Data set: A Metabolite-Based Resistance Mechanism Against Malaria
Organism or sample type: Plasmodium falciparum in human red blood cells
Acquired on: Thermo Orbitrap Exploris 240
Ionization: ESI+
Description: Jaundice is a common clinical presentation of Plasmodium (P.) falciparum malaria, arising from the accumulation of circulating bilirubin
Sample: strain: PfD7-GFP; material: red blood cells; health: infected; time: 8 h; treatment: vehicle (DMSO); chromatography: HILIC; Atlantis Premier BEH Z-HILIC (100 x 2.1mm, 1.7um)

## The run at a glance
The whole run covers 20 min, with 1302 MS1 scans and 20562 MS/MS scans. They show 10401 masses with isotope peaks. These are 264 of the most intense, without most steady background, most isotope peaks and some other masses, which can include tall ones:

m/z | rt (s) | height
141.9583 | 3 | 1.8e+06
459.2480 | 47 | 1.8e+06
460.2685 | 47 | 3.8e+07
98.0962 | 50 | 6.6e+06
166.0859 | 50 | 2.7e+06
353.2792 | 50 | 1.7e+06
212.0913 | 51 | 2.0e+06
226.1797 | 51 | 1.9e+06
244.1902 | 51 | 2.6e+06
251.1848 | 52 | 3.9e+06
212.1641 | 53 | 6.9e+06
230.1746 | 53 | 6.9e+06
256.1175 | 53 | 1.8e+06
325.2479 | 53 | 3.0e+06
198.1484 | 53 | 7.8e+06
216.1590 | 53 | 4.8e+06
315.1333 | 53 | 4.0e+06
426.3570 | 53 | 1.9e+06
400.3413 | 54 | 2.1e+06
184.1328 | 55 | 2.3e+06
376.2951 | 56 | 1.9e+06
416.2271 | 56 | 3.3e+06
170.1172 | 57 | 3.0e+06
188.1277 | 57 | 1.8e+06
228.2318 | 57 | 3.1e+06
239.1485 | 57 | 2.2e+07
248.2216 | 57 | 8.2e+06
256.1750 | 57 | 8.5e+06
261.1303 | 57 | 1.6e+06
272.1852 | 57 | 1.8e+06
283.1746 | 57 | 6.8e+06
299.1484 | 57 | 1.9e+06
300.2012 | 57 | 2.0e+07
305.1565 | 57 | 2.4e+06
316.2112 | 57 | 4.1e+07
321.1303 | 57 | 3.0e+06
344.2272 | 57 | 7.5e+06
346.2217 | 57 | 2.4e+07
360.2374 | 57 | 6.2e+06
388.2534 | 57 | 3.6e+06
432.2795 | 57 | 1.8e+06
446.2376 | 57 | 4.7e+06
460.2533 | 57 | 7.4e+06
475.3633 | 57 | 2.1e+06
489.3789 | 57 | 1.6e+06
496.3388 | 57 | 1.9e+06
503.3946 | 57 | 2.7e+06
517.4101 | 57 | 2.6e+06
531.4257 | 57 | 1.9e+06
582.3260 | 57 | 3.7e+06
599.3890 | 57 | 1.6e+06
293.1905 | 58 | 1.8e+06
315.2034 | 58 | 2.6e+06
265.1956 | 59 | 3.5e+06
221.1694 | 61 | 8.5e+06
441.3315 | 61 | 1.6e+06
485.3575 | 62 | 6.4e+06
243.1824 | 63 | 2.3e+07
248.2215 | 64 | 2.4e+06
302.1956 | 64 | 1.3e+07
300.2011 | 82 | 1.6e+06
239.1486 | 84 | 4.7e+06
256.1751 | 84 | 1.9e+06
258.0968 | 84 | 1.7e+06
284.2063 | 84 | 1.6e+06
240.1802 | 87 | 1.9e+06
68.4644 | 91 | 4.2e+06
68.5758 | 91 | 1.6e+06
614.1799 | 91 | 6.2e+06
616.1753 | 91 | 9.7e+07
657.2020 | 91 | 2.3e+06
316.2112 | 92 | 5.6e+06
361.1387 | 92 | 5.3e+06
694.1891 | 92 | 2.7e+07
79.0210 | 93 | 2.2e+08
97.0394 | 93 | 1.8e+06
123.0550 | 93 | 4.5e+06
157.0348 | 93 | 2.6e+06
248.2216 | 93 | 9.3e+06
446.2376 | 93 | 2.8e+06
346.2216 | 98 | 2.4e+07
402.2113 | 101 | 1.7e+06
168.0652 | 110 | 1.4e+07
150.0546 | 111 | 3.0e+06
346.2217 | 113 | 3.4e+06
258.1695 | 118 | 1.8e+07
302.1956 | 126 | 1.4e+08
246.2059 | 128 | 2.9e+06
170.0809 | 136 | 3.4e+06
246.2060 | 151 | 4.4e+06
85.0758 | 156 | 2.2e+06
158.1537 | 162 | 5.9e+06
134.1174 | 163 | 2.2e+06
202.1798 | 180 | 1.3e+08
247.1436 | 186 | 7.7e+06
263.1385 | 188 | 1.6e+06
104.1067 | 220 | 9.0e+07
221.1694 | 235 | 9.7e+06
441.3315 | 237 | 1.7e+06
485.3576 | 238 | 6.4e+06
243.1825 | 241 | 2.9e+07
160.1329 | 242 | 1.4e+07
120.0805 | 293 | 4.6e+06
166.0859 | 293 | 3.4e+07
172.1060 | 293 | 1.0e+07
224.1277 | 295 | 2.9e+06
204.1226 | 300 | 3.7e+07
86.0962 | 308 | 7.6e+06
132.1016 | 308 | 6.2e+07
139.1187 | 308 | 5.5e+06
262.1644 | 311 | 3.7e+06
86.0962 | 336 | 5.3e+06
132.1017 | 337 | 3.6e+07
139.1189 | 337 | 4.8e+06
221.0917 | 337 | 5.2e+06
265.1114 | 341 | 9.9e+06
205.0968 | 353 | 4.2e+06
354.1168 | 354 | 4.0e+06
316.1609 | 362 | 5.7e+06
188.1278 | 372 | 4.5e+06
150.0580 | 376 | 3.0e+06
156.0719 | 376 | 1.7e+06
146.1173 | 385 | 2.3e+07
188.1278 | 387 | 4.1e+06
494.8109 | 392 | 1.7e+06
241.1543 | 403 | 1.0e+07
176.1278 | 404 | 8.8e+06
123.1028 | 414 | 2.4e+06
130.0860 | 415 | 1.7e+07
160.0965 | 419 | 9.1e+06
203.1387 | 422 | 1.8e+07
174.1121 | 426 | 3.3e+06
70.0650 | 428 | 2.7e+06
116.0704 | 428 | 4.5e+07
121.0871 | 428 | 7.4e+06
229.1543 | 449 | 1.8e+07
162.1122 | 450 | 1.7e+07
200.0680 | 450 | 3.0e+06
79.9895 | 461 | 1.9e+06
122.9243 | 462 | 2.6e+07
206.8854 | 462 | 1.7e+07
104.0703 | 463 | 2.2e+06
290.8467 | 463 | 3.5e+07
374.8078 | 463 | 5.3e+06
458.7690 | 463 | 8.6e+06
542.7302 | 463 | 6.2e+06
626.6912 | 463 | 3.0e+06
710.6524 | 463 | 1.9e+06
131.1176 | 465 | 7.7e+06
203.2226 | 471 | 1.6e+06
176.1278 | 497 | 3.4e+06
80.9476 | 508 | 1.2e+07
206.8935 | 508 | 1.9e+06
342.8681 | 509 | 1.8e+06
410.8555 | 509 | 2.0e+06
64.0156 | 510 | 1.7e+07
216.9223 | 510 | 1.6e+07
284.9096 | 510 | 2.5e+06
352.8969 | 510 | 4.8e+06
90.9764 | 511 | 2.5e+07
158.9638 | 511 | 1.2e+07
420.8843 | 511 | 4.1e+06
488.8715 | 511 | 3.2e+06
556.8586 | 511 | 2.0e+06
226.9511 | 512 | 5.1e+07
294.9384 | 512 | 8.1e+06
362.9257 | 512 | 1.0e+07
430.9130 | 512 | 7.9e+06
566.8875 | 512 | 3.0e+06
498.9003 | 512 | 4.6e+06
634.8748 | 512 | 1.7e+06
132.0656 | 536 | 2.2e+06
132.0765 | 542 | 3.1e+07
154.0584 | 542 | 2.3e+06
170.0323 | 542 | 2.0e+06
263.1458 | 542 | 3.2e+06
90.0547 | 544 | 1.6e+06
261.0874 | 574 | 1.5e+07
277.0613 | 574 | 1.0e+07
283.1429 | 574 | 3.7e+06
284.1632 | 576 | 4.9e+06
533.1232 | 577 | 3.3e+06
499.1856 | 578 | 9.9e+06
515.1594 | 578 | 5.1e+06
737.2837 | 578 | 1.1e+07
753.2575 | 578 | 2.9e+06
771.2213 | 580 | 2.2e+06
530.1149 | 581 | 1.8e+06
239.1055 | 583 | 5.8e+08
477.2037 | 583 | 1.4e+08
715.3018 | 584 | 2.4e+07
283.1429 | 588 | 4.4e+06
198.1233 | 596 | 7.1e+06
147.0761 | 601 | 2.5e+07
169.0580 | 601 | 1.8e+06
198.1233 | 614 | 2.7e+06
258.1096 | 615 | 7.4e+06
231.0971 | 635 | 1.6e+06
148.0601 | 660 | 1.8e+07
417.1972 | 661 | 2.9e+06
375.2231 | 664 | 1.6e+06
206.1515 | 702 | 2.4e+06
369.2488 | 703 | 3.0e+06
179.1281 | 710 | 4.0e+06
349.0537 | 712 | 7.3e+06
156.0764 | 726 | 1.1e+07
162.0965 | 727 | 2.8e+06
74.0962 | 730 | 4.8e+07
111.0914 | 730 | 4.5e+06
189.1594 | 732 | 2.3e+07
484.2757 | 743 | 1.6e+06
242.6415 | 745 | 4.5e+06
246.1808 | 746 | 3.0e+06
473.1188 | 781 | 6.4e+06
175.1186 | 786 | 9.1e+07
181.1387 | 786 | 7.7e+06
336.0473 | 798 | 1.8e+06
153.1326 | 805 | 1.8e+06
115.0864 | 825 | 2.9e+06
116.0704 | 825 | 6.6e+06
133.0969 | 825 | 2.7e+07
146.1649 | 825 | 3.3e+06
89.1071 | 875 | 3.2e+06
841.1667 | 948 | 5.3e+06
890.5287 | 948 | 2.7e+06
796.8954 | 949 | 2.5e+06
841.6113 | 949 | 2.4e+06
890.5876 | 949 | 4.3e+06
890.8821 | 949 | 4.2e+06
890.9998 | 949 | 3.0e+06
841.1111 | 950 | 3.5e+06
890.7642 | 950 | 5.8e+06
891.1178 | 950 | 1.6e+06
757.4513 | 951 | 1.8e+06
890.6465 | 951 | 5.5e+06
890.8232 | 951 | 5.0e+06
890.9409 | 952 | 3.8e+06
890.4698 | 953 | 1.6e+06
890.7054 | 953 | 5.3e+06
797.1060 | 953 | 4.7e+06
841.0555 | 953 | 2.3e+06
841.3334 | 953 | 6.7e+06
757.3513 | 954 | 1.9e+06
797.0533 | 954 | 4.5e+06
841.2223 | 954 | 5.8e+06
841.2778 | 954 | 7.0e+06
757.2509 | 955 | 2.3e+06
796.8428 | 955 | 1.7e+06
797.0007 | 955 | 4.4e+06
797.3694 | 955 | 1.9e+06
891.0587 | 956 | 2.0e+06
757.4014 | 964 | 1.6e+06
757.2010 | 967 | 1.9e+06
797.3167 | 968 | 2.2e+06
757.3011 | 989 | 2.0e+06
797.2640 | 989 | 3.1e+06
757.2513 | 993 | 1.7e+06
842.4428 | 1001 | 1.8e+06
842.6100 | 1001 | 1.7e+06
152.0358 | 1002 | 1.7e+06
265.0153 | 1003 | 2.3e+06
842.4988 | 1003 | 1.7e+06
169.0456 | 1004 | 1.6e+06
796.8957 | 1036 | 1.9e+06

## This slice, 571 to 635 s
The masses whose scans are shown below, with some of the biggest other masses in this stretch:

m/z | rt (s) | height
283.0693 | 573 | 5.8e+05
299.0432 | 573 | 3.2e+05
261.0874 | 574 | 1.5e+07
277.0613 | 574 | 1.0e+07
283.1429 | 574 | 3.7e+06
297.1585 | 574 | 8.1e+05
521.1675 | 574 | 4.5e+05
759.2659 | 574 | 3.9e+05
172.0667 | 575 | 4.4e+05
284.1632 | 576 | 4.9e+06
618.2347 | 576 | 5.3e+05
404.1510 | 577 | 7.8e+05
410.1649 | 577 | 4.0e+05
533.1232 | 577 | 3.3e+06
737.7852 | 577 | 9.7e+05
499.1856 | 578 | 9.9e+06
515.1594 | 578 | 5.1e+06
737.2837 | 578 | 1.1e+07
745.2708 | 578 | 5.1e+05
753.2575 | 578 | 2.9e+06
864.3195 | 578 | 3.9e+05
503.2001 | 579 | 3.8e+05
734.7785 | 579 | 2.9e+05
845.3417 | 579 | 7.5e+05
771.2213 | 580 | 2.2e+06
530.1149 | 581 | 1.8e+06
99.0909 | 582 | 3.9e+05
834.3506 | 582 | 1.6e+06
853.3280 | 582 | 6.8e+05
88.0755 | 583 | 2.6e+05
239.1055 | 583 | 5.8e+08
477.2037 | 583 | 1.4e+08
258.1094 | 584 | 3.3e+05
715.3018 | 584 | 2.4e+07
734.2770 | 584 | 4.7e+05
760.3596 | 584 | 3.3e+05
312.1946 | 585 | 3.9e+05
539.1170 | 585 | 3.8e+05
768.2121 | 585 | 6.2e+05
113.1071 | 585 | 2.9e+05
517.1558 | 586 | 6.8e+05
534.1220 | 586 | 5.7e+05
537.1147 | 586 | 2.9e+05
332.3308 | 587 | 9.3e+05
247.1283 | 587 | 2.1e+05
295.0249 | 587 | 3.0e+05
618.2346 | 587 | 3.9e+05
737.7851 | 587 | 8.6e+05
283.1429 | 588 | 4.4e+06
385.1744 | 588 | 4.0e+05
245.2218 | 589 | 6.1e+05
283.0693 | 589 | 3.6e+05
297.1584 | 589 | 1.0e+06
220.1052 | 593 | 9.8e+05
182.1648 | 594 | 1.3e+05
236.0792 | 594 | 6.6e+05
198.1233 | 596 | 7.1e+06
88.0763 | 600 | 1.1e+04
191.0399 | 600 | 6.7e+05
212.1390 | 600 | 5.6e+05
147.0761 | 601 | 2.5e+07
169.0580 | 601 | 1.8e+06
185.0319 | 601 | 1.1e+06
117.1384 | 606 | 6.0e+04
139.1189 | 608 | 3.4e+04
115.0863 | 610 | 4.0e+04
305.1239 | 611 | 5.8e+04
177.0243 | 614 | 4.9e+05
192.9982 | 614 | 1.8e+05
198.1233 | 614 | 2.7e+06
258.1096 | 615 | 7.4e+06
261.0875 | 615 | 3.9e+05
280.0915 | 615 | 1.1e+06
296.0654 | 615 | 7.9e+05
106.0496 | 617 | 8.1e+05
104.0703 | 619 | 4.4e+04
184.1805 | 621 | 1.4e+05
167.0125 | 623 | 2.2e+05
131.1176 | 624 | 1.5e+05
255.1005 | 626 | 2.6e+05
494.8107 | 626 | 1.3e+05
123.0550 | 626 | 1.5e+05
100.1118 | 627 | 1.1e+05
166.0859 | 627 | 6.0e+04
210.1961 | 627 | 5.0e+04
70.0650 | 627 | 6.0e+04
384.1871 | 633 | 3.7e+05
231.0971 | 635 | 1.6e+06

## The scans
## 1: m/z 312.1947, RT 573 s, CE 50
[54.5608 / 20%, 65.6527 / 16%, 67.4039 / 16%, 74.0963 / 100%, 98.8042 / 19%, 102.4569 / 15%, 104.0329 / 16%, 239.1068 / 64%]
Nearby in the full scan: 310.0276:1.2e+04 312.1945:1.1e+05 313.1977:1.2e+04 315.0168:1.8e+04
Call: Tentative composition C20H26NO2+. This scan alone may not settle the call. (p = 0.88).
Assigned peaks:
m/z 74.0963 C4H12N+
m/z 239.1068 C16H15O2+ (loss of C4H11N)
Ranked candidates for C20H25NO2 [M+H]+:
12% 4-(diethylamino)-2,2-diphenylbutanoic acid, CCN(CC)CCC(C(=O)O)(c1ccccc1)c1ccccc1
88% not listed

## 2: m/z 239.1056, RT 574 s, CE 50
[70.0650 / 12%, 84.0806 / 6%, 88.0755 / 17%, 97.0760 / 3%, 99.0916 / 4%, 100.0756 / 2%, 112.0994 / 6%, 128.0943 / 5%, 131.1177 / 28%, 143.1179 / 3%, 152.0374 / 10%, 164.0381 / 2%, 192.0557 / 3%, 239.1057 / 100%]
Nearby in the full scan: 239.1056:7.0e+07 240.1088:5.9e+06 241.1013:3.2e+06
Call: Level 2: 4-(2-Hydroxyethyl)-1-piperazineethanesulfonic acid | C8H18N2O4S | [M+H]+ | O=S(=O)([O-])CCN1CC[NH+](CCO)CC1. (Diazinanes).
Assigned peaks:
m/z 70.0650 C4H8N+ (loss of C4H11NO4S)
m/z 84.0806 C5H10N+ (loss of C3H9NO4S)
m/z 88.0755 C4H10NO+ (loss of C4H9NO3S)
m/z 97.0760 C5H9N2+
m/z 99.0916 C5H11N2+ (loss of C3H8O4S)
m/z 100.0756 C5H10NO+ (loss of C3H9NO3S)
m/z 131.1177 C6H15N2O+ (loss of C2H4O3S)
m/z 143.1179 C7H15N2O+ (loss of CH4O3S)
m/z 152.0374 C4H10NO3S+ (loss of C4H9NO)
m/z 164.0381 C5H10NO3S+ (loss of C3H9NO)
m/z 239.1057 C8H19N2O4S+ (precursor)

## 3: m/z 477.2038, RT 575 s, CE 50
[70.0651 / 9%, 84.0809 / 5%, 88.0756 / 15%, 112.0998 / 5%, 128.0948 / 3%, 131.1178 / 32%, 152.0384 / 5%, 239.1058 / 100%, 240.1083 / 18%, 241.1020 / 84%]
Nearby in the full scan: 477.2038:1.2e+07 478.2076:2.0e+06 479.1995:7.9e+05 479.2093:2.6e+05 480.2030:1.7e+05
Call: Comes out with scan 2, and the two masses fit one molecule, C8H18N2O4S, as [M+H]+ there and [2M+H]+ here. The ion is then C16H37N4O8S2+.
Assigned peaks:
m/z 70.0651 C4H8N+
m/z 84.0809 C5H10N+
m/z 88.0756 C4H10NO+
m/z 131.1178 C6H15N2O+
m/z 152.0384 C4H10NO3S+
m/z 241.1020 C7H17N2O7+

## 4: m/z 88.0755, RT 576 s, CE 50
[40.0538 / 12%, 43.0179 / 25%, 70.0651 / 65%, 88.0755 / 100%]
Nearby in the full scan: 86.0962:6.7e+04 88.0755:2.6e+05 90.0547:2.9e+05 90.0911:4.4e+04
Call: Composition C4H10NO+; not identified further. May be an in-source fragment. (p = 0.99).
Assigned peaks:
m/z 43.0179 C2H3O+ (loss of C2H7N)
m/z 70.0651 C4H8N+ (loss of H2O)
m/z 88.0755 C4H10NO+ (precursor)

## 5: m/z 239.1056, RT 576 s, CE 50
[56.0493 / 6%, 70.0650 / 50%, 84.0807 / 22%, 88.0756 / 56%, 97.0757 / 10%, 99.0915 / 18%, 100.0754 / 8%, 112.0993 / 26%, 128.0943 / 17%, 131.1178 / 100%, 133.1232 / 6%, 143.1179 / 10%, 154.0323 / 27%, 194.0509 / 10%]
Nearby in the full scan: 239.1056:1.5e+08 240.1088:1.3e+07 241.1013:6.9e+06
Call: [M+H]+ of C8H18N2O4S. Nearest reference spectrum 4-(2-Hydroxyethyl)-1-piperazineethanesulfonic acid, O=S(=O)([O-])CCN1CC[NH+](CCO)CC1; the fit is partial, so an isomer is as likely. Compound class: Organoheterocyclic compounds / Diazinanes.
Assigned peaks:
m/z 70.0650 C4H8N+ (loss of C4H11NO4S)
m/z 84.0807 C5H10N+ (loss of C3H9NO4S)
m/z 88.0756 C4H10NO+ (loss of C4H9NO3S)
m/z 97.0757 C5H9N2+
m/z 99.0915 C5H11N2+ (loss of C3H8O4S)
m/z 100.0754 C5H10NO+ (loss of C3H9NO3S)
m/z 131.1178 C6H15N2O+ (loss of C2H4O3S)
m/z 143.1179 C7H15N2O+ (loss of CH4O3S)

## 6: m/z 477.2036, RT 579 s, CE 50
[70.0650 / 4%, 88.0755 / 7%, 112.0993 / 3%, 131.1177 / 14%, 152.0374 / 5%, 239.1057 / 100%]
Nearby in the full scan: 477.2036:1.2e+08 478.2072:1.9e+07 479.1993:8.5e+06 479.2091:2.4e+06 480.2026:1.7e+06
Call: Elutes with scan 2, and together they fit one molecule, C8H18N2O4S, as [M+H]+ there and [2M+H]+ here. The ion is then C16H37N4O8S2+.
Assigned peaks:
m/z 88.0755 C4H10NO+
m/z 131.1177 C6H15N2O+
m/z 152.0374 C4H10NO3S+

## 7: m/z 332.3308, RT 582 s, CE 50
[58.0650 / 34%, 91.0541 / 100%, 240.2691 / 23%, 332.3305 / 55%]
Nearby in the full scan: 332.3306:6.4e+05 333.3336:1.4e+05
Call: [M]+ of C23H42N: Benzyl-dimethyl-tetradecylammonium, CCCCCCCCCCCCCC[N+](C)(C)Cc1ccccc1, or an isomer much like it. (p = 0.97). Likely class: Benzene and substituted derivatives.
Assigned peaks:
m/z 58.0650 C3H8N+
m/z 91.0541 C7H7+
m/z 240.2691 C16H34N+ (loss of C7H8)
m/z 332.3305 C23H42N+ (precursor)

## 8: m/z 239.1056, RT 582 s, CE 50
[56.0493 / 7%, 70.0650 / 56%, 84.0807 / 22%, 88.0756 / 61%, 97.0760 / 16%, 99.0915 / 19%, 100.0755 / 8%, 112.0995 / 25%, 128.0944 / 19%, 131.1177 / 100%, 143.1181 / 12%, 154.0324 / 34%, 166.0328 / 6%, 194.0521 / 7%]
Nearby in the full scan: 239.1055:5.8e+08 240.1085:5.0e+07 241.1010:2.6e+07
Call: Formula C8H18N2O4S, ion [M+H]+. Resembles 4-(2-Hydroxyethyl)-1-piperazineethanesulfonic acid (O=S(=O)([O-])CCN1CC[NH+](CCO)CC1) but not peak for peak; possibly an isomer. Class: Organoheterocyclic compounds > Diazinanes.
Assigned peaks:
m/z 70.0650 C4H8N+ (loss of C4H11NO4S)
m/z 84.0807 C5H10N+ (loss of C3H9NO4S)
m/z 88.0756 C4H10NO+ (loss of C4H9NO3S)
m/z 97.0760 C5H9N2+
m/z 99.0915 C5H11N2+ (loss of C3H8O4S)
m/z 100.0755 C5H10NO+ (loss of C3H9NO3S)
m/z 131.1177 C6H15N2O+ (loss of C2H4O3S)
m/z 143.1181 C7H15N2O+ (loss of CH4O3S)

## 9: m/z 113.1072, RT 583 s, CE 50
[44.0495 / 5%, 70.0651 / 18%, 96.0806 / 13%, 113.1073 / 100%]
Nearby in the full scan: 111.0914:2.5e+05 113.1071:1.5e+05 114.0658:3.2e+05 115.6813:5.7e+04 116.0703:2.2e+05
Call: Composition C6H13N2+; not identified further. (p = 1.00).
Assigned peaks:
m/z 44.0495 C2H6N+ (loss of C4H7N)
m/z 70.0651 C4H8N+ (loss of C2H5N)
m/z 96.0806 C6H10N+ (loss of NH3)
m/z 113.1073 C6H13N2+ (precursor)
Ranked candidates for C6H12N2 [M+H]+:
6% 2,4,5-trimethyl-2,3-dihydro-1H-imidazole, CC1=C(C)NC(C)N1
6% 5,6-dimethyl-1,2,3,6-tetrahydropyrazine, CC1=NCCNC1C
6% 1,2,3,6,7,8-hexahydro-1,4-diazocine, C1=NCCNCCC1
3% 1-[(2R)-pyrrolidin-2-yl]ethanimine, CC(=N)C1CCCN1
79% not listed

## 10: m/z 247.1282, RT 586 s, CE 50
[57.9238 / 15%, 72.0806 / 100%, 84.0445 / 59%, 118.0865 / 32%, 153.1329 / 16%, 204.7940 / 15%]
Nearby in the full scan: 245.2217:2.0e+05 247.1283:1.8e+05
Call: C10H19N2O5+; most likely C10H18N2O5 as [M+H]+. No structure assigned. (p = 0.97). Likely class: Carboxylic acids and derivatives.
Assigned peaks:
m/z 72.0806 C4H10N+ (loss of C6H9NO5)
m/z 84.0445 C4H6NO+ (loss of C6H13NO4)
m/z 118.0865 C5H12NO2+ (loss of C5H7NO3)
Ranked candidates for C10H18N2O5 [M+H]+:
29% gamma-glutamylvaline, CC(C)C(NC(=O)CCC(N)C(=O)O)C(=O)O
11% H-glu-val-oh, CC(C)C(NC(=O)C(N)CCC(=O)O)C(=O)O
60% not listed

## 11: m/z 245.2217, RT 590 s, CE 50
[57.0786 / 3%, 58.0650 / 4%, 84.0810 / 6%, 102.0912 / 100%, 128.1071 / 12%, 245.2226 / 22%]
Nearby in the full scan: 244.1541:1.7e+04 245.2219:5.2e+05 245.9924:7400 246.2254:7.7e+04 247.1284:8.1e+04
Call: Composition C13H29N2O2+; not identified further. (p = 0.97).
Assigned peaks:
m/z 84.0810 C5H10N+ (loss of C8H19NO2)
m/z 102.0912 C5H12NO+ (loss of C8H17NO)
m/z 128.1071 C7H14NO+ (loss of C6H15NO)
m/z 245.2226 C13H29N2O2+ (precursor)

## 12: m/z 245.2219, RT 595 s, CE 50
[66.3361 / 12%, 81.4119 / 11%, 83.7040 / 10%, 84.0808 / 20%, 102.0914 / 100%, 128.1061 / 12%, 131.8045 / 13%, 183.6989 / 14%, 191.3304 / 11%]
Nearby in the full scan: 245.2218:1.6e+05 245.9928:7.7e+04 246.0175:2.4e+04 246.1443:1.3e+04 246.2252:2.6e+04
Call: Composition C13H29N2O2+; not identified further. (p = 0.97).
Assigned peaks:
m/z 84.0808 C5H10N+ (loss of C8H19NO2)
m/z 102.0914 C5H12NO+ (loss of C8H17NO)
m/z 128.1061 C7H14NO+ (loss of C6H15NO)

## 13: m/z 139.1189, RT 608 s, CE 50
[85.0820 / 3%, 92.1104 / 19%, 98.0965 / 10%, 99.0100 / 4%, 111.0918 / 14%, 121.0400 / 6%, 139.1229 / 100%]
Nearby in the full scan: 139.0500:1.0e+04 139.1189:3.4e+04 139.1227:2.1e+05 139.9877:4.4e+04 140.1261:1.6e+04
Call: Not annotated. The spectrum may be mixed.

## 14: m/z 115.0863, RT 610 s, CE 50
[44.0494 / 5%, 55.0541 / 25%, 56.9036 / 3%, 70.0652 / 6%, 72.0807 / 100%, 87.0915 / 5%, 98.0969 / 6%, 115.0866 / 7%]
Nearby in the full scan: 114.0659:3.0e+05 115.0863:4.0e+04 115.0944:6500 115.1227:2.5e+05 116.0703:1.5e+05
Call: C5H11N2O+; most likely C5H10N2O as [M+H]+. No structure assigned. (p = 0.90) The spectrum may be mixed.
Assigned peaks:
m/z 44.0494 C2H6N+ (loss of C3H5NO)
m/z 55.0541 C4H7+ (loss of CH4N2O)
m/z 70.0652 C4H8N+ (loss of CH3NO)
m/z 72.0807 C4H10N+ (loss of HNCO)
m/z 87.0915 C4H11N2+ (loss of CO)
m/z 115.0866 C5H11N2O+ (precursor)

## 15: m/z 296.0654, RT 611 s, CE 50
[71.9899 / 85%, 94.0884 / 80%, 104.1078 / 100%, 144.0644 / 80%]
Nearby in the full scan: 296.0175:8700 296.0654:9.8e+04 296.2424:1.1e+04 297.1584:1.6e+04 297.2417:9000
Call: Composition C8H20KNO6P+; not identified further. This ion alone may not settle the call. (p = 0.98).
Assigned peaks:
m/z 104.1078 C5H14NO+ (loss of C3H6KO5P)
m/z 144.0644 C6H10NO3+

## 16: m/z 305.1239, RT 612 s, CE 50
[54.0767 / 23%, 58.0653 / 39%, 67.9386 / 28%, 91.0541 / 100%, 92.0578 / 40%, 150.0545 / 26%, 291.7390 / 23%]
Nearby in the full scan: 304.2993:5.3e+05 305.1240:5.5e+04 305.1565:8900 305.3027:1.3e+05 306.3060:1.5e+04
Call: Fragments with one fitting formula: 150.0545 C8H8NO2+, 91.0541 C7H7+, 58.0653 C3H8N+. The spectrum may be mixed.

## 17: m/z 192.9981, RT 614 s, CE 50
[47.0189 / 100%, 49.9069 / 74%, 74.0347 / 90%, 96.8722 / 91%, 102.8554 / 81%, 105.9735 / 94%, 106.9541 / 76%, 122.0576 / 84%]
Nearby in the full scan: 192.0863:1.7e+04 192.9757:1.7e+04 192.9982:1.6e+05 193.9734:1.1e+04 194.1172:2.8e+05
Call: Reads as inorganic or metal-containing ion. (p = 0.65)

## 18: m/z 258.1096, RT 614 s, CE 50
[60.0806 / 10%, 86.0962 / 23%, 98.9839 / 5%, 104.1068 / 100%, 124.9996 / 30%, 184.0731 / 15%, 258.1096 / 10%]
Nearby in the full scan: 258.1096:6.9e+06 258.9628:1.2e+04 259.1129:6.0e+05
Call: Comes out with scan 15, and together they fit one molecule, C8H20NO6P, as [M+K]+ there and [M+H]+ here. Glycero-3-phosphocholine, C8H20NO6P, [M+H]+, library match (level 2). SMILES [N+](C)(C)(C)CCOP(=O)([O-])OCC(O)CO Regioisomers cannot be ruled out by MS2. Class: Lipids and lipid-like molecules / Glycerophospholipids.
Assigned peaks:
m/z 60.0806 C3H10N+ (loss of C5H11O6P)
m/z 86.0962 C5H12N+ (loss of C3H9O6P)
m/z 98.9839 H4O4P+ (loss of C8H17NO2)
m/z 104.1068 C5H14NO+ (loss of C3H7O5P)
m/z 124.9996 C2H6O4P+ (loss of C6H15NO2)
m/z 184.0731 C5H15NO4P+ (loss of C3H6O2)
m/z 258.1096 C8H21NO6P+ (precursor)

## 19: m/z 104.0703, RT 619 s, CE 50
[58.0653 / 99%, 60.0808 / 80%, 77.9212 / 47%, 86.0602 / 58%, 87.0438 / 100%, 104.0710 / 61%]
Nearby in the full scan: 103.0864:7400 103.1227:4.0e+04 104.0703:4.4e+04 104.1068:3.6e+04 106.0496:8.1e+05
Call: Composition C4H10NO2+; not identified further. (p = 1.00).
Assigned peaks:
m/z 58.0653 C3H8N+ (loss of CH2O2)
m/z 60.0808 C3H10N+ (loss of CO2)
m/z 86.0602 C4H8NO+ (loss of H2O)
m/z 87.0438 C4H7O2+ (loss of NH3)
m/z 104.0710 C4H10NO2+ (precursor)

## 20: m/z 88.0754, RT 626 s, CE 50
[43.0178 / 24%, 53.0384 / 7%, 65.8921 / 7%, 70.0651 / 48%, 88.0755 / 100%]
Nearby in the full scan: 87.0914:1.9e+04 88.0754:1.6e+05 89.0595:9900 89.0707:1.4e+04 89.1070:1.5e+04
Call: Composition C4H10NO+; not identified further. May be an in-source fragment. (p = 1.00).
Assigned peaks:
m/z 43.0178 C2H3O+ (loss of C2H7N)
m/z 53.0384 C4H5+ (loss of H2O + NH3)
m/z 70.0651 C4H8N+ (loss of H2O)
m/z 88.0755 C4H10NO+ (precursor)

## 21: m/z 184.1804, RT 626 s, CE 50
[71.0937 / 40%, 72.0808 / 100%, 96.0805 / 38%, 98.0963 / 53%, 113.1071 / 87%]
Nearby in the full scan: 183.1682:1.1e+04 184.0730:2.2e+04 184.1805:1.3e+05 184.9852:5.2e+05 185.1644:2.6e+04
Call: C10H22N3+; most likely C10H21N3 as [M+H]+. No structure assigned. (p = 0.91).
Assigned peaks:
m/z 72.0808 C4H10N+ (loss of C6H12N2)
m/z 96.0805 C6H10N+ (loss of C4H12N2)
m/z 98.0963 C6H12N+ (loss of C4H10N2)
m/z 113.1071 C6H13N2+ (loss of C4H9N)
Ranked candidates for C10H21N3 [M+H]+:
18% N'-(3,4,5,6-tetrahydro-2H-azepin-7-yl)butane-1,4-diamine, NCCCCNC1=NCCCCC1
82% not listed

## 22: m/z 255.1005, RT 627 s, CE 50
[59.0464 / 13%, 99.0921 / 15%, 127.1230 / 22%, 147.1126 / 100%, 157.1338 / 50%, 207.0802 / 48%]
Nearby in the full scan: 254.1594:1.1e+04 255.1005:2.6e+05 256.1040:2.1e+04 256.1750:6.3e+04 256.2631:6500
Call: Tentative composition C8H19N2O5S+. (p = 0.55).
Assigned peaks:
m/z 99.0921 C5H11N2+ (loss of C3H8O5S)
m/z 127.1230 C7H15N2+ (loss of CH4O5S)
m/z 147.1126 C6H15N2O2+ (loss of C2H4O3S)
m/z 157.1338 C8H17N2O+ (loss of H2O4S)
m/z 207.0802 C7H15N2O3S+ (loss of CH4O2)

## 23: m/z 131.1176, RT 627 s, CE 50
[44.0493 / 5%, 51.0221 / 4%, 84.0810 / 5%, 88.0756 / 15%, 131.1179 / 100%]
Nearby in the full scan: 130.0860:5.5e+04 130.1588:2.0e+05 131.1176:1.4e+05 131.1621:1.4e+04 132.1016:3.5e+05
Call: Composition C6H15N2O+; not identified further. May be an in-source fragment. (p = 1.00).
Assigned peaks:
m/z 44.0493 C2H6N+ (loss of C4H9NO)
m/z 51.0221 C4H3+
m/z 84.0810 C5H10N+ (loss of CH5NO)
m/z 88.0756 C4H10NO+ (loss of C2H5N)
m/z 131.1179 C6H15N2O+ (precursor)

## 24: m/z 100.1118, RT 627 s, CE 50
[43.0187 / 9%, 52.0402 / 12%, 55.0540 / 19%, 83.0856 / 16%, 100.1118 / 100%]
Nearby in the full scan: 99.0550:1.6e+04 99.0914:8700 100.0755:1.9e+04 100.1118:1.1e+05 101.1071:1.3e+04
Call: Composition C6H14N+; not identified further. (p = 1.00).
Assigned peaks:
m/z 55.0540 C4H7+ (loss of C2H7N)
m/z 83.0856 C6H11+ (loss of NH3)
m/z 100.1118 C6H14N+ (precursor)

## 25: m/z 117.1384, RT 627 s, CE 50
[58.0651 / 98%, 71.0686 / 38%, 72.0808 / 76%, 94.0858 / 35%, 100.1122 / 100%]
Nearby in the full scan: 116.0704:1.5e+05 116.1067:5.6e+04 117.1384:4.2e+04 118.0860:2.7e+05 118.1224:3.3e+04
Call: C6H17N2+; most likely C6H16N2 as [M+H]+. No structure assigned. (p = 0.95). Likely class: Organonitrogen compounds.
Assigned peaks:
m/z 58.0651 C3H8N+ (loss of C3H9N)
m/z 72.0808 C4H10N+ (loss of C2H7N)
m/z 100.1122 C6H14N+ (loss of NH3)

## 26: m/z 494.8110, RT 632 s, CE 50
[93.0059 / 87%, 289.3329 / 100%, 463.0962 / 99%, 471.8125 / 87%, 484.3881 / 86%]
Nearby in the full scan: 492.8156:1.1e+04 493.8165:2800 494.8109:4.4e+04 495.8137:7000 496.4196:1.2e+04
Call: Reads as inorganic or metal-containing ion. This scan alone may not settle the call. (p = 0.78)

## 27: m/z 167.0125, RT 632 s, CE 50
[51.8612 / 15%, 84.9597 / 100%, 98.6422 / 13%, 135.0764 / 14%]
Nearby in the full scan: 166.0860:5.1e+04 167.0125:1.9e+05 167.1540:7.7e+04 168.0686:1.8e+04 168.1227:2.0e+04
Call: Likely calcium adduct ion: CaC5H7N2O2+. This scan alone may not settle the call. (p = 0.74)

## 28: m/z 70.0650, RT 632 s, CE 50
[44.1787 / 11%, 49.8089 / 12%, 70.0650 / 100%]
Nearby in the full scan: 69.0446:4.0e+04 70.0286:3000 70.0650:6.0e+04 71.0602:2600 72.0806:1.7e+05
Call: Tentative composition C4H8N+. May be an in-source fragment.

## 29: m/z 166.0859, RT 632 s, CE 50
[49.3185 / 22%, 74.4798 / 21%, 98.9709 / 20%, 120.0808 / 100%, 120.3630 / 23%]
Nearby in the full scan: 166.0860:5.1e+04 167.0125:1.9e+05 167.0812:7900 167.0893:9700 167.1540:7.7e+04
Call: C9H12NO2+; most likely C9H11NO2 as [M+H]+. No structure assigned. This scan alone may not settle the call. (p = 0.73).
Assigned peaks:
m/z 120.0808 C8H10N+ (loss of CH2O2)
Ranked candidates for C9H11NO2 [M+H]+:
10% Phenylalanine, NC(Cc1ccccc1)C(=O)O
90% not listed

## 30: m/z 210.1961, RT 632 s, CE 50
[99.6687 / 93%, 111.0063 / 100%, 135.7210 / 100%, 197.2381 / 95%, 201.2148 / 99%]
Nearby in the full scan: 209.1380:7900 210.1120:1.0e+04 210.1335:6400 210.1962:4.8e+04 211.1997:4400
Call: Composition C12H24N3+; not identified further. This scan alone may not settle the call. Some main peaks are unassigned, so the spectrum may be mixed.

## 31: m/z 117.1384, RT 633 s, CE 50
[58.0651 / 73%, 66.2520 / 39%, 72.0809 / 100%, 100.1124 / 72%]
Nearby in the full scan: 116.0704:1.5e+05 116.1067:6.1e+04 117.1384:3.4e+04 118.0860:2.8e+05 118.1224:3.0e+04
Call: C6H17N2+; most likely C6H16N2 as [M+H]+. No structure assigned. (p = 0.98). Likely class: Organonitrogen compounds.
Assigned peaks:
m/z 58.0651 C3H8N+ (loss of C3H9N)
m/z 72.0809 C4H10N+ (loss of C2H7N)
m/z 100.1124 C6H14N+ (loss of NH3)

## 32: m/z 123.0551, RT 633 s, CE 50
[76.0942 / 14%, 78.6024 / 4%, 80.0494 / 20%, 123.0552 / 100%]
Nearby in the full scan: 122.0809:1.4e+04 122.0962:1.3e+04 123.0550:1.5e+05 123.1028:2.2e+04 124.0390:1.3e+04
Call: C6H7N2O+; most likely C6H6N2O as [M+H]+. No structure assigned. This scan alone may not settle the call. (p = 0.78).
Assigned peaks:
m/z 80.0494 C5H6N+ (loss of HNCO)
m/z 123.0552 C6H7N2O+ (precursor)
Ranked candidates for C6H6N2O [M+H]+:
44% Nicotinamide, NC(=O)c1cccnc1
13% Isonicotinamide, NC(=O)c1ccncc1
3% 2-(nitrosomethyl)pyridine, O=NCc1ccccn1
40% not listed

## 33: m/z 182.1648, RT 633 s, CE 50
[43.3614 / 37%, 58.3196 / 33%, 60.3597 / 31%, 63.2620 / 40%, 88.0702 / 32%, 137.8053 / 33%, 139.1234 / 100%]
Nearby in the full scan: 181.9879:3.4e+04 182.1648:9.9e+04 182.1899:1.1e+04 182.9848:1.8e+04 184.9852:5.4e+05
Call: Composition C10H20N3+; not identified further. This scan alone may not settle the call. Some main peaks are unassigned, so the spectrum may be mixed.

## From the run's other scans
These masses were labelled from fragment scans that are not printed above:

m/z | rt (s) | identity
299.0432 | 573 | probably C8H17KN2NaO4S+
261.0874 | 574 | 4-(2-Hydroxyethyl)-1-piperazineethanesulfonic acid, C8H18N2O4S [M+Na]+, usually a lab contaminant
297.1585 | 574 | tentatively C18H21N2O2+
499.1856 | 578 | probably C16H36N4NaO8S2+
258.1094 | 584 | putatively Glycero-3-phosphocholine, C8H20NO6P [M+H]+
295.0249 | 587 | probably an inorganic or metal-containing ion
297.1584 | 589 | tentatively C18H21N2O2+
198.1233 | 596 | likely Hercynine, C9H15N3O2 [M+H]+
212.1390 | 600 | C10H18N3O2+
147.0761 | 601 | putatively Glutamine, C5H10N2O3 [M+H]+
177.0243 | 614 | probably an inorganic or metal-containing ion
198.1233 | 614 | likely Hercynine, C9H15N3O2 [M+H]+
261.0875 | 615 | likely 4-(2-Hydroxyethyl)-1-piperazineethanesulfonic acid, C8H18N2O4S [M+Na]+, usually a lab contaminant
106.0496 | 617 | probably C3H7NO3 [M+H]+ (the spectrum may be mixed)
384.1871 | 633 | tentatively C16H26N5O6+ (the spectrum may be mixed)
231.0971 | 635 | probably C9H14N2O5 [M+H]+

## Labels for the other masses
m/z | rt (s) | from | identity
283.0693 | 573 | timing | probably [M+2Na-H]+ of the molecule that gives 261.0874 (C8H18N2O4S), usually a lab contaminant
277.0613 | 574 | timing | probably [M+K]+ of the molecule that gives 261.0874 (C8H18N2O4S), usually a lab contaminant
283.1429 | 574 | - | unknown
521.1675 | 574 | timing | probably [M+2Na-H]+ of the molecule that gives 499.1856 (C16H36N4O8S2)
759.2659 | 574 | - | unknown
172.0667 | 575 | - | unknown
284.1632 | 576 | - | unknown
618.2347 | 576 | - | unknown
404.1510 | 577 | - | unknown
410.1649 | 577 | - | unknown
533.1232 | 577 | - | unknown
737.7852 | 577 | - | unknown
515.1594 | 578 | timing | probably [M+K]+ of the molecule that gives 499.1856 (C16H36N4O8S2)
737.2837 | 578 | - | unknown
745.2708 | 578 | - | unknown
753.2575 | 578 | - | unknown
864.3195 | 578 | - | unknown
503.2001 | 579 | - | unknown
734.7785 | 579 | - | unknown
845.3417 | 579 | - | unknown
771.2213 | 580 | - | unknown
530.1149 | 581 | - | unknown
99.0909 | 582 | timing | probably an in-source fragment of the molecule that gives 239.1055 (C8H18N2O4S), usually a lab contaminant
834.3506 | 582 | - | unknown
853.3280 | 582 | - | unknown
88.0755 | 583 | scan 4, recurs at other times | C4H10NO+ (perhaps background, or a peak's tail)
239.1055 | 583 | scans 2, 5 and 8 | putatively 4-(2-Hydroxyethyl)-1-piperazineethanesulfonic acid, C8H18N2O4S [M+H]+, usually a lab contaminant
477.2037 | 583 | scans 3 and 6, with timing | probably [2M+H]+ of the molecule that gives 239.1055 (C8H18N2O4S), usually a lab contaminant
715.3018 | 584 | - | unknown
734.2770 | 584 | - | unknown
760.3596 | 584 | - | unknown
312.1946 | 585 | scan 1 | tentatively C20H26NO2+
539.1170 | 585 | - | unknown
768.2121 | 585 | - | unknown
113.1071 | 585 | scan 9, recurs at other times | C6H13N2+ (perhaps background, or a peak's tail)
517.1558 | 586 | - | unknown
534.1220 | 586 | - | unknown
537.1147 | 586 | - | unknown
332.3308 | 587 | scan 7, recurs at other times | Benzyl-dimethyl-tetradecylammonium or an isomer, C23H42N [M]+, usually a lab contaminant (perhaps background, or a peak's tail)
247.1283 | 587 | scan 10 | probably C10H18N2O5 [M+H]+
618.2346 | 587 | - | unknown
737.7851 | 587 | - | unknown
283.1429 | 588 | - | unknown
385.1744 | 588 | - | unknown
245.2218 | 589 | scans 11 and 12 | C13H29N2O2+
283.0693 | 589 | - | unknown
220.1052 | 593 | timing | probably [M+Na]+ of the molecule that gives 198.1233 (likely Hercynine)
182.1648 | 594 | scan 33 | probably C10H20N3+ (the spectrum may be mixed)
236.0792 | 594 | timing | probably [M+K]+ of the molecule that gives 198.1233 (likely Hercynine)
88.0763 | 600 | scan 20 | C4H10NO+
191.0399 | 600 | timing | probably [M+2Na-H]+ of the molecule that gives 147.0761 (putatively Glutamine)
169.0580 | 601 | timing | probably [M+Na]+ of the molecule that gives 147.0761 (putatively Glutamine)
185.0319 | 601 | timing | probably [M+K]+ of the molecule that gives 147.0761 (putatively Glutamine)
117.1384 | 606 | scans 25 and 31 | probably C6H16N2 [M+H]+
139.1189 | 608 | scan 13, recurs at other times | unknown (perhaps background, or a peak's tail)
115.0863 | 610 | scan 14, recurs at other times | probably C5H10N2O [M+H]+ (the spectrum may be mixed) (perhaps background, or a peak's tail)
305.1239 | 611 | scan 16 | unknown
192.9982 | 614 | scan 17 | probably an inorganic or metal-containing ion
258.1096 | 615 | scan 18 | putatively Glycero-3-phosphocholine, C8H20NO6P [M+H]+
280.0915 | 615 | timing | probably [M+Na]+ of the molecule that gives 258.1096 (putatively Glycero-3-phosphocholine)
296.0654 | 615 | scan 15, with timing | probably [M+K]+ of the molecule that gives 258.1096 (putatively Glycero-3-phosphocholine)
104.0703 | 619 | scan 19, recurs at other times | C4H10NO2+ (perhaps background, or a peak's tail)
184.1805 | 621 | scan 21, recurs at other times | probably C10H21N3 [M+H]+ (perhaps background, or a peak's tail)
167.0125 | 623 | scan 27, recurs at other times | probably a calcium adduct ion (perhaps background, or a peak's tail)
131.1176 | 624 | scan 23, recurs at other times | C6H15N2O+ (perhaps background, or a peak's tail)
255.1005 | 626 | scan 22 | tentatively C8H19N2O5S+
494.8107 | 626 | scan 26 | probably an inorganic or metal-containing ion
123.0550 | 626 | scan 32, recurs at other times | probably C6H6N2O [M+H]+ (perhaps background, or a peak's tail)
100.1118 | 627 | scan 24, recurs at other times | C6H14N+ (perhaps background, or a peak's tail)
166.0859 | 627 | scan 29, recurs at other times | probably C9H11NO2 [M+H]+ (perhaps background, or a peak's tail)
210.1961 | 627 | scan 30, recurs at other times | probably C12H24N3+ (the spectrum may be mixed) (perhaps background, or a peak's tail)
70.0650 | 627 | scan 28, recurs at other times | tentatively C4H8N+ (perhaps background, or a peak's tail)

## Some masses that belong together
- At 574 s, 3 masses probably come from one molecule, 4-(2-Hydroxyethyl)-1-piperazineethanesulfonic acid (C8H18N2O4S), usually a lab contaminant: 261.0874 [M+Na]+, 277.0613 [M+K]+ and 283.0693 [M+2Na-H]+.
- At 578 s, 3 masses probably come from one molecule, C16H36N4O8S2: 499.1856 [M+Na]+, 515.1594 [M+K]+ and 521.1675 [M+2Na-H]+.
- At 583 s, 3 masses probably come from one molecule, putatively 4-(2-Hydroxyethyl)-1-piperazineethanesulfonic acid (C8H18N2O4S), usually a lab contaminant: 239.1055 [M+H]+, 477.2037 [2M+H]+ and 99.0909 fragment.
- At 596 s, 3 masses probably come from one molecule, likely Hercynine (C9H15N3O2): 198.1233 [M+H]+, 220.1052 [M+Na]+ and 236.0792 [M+K]+.
- At 601 s, 4 masses probably come from one molecule, putatively Glutamine (C5H10N2O3): 147.0761 [M+H]+, 169.0580 [M+Na]+, 185.0319 [M+K]+ and 191.0399 [M+2Na-H]+.
- At 615 s, 3 masses probably come from one molecule, putatively Glycero-3-phosphocholine (C8H20NO6P): 258.1096 [M+H]+, 280.0915 [M+Na]+ and 296.0654 [M+K]+.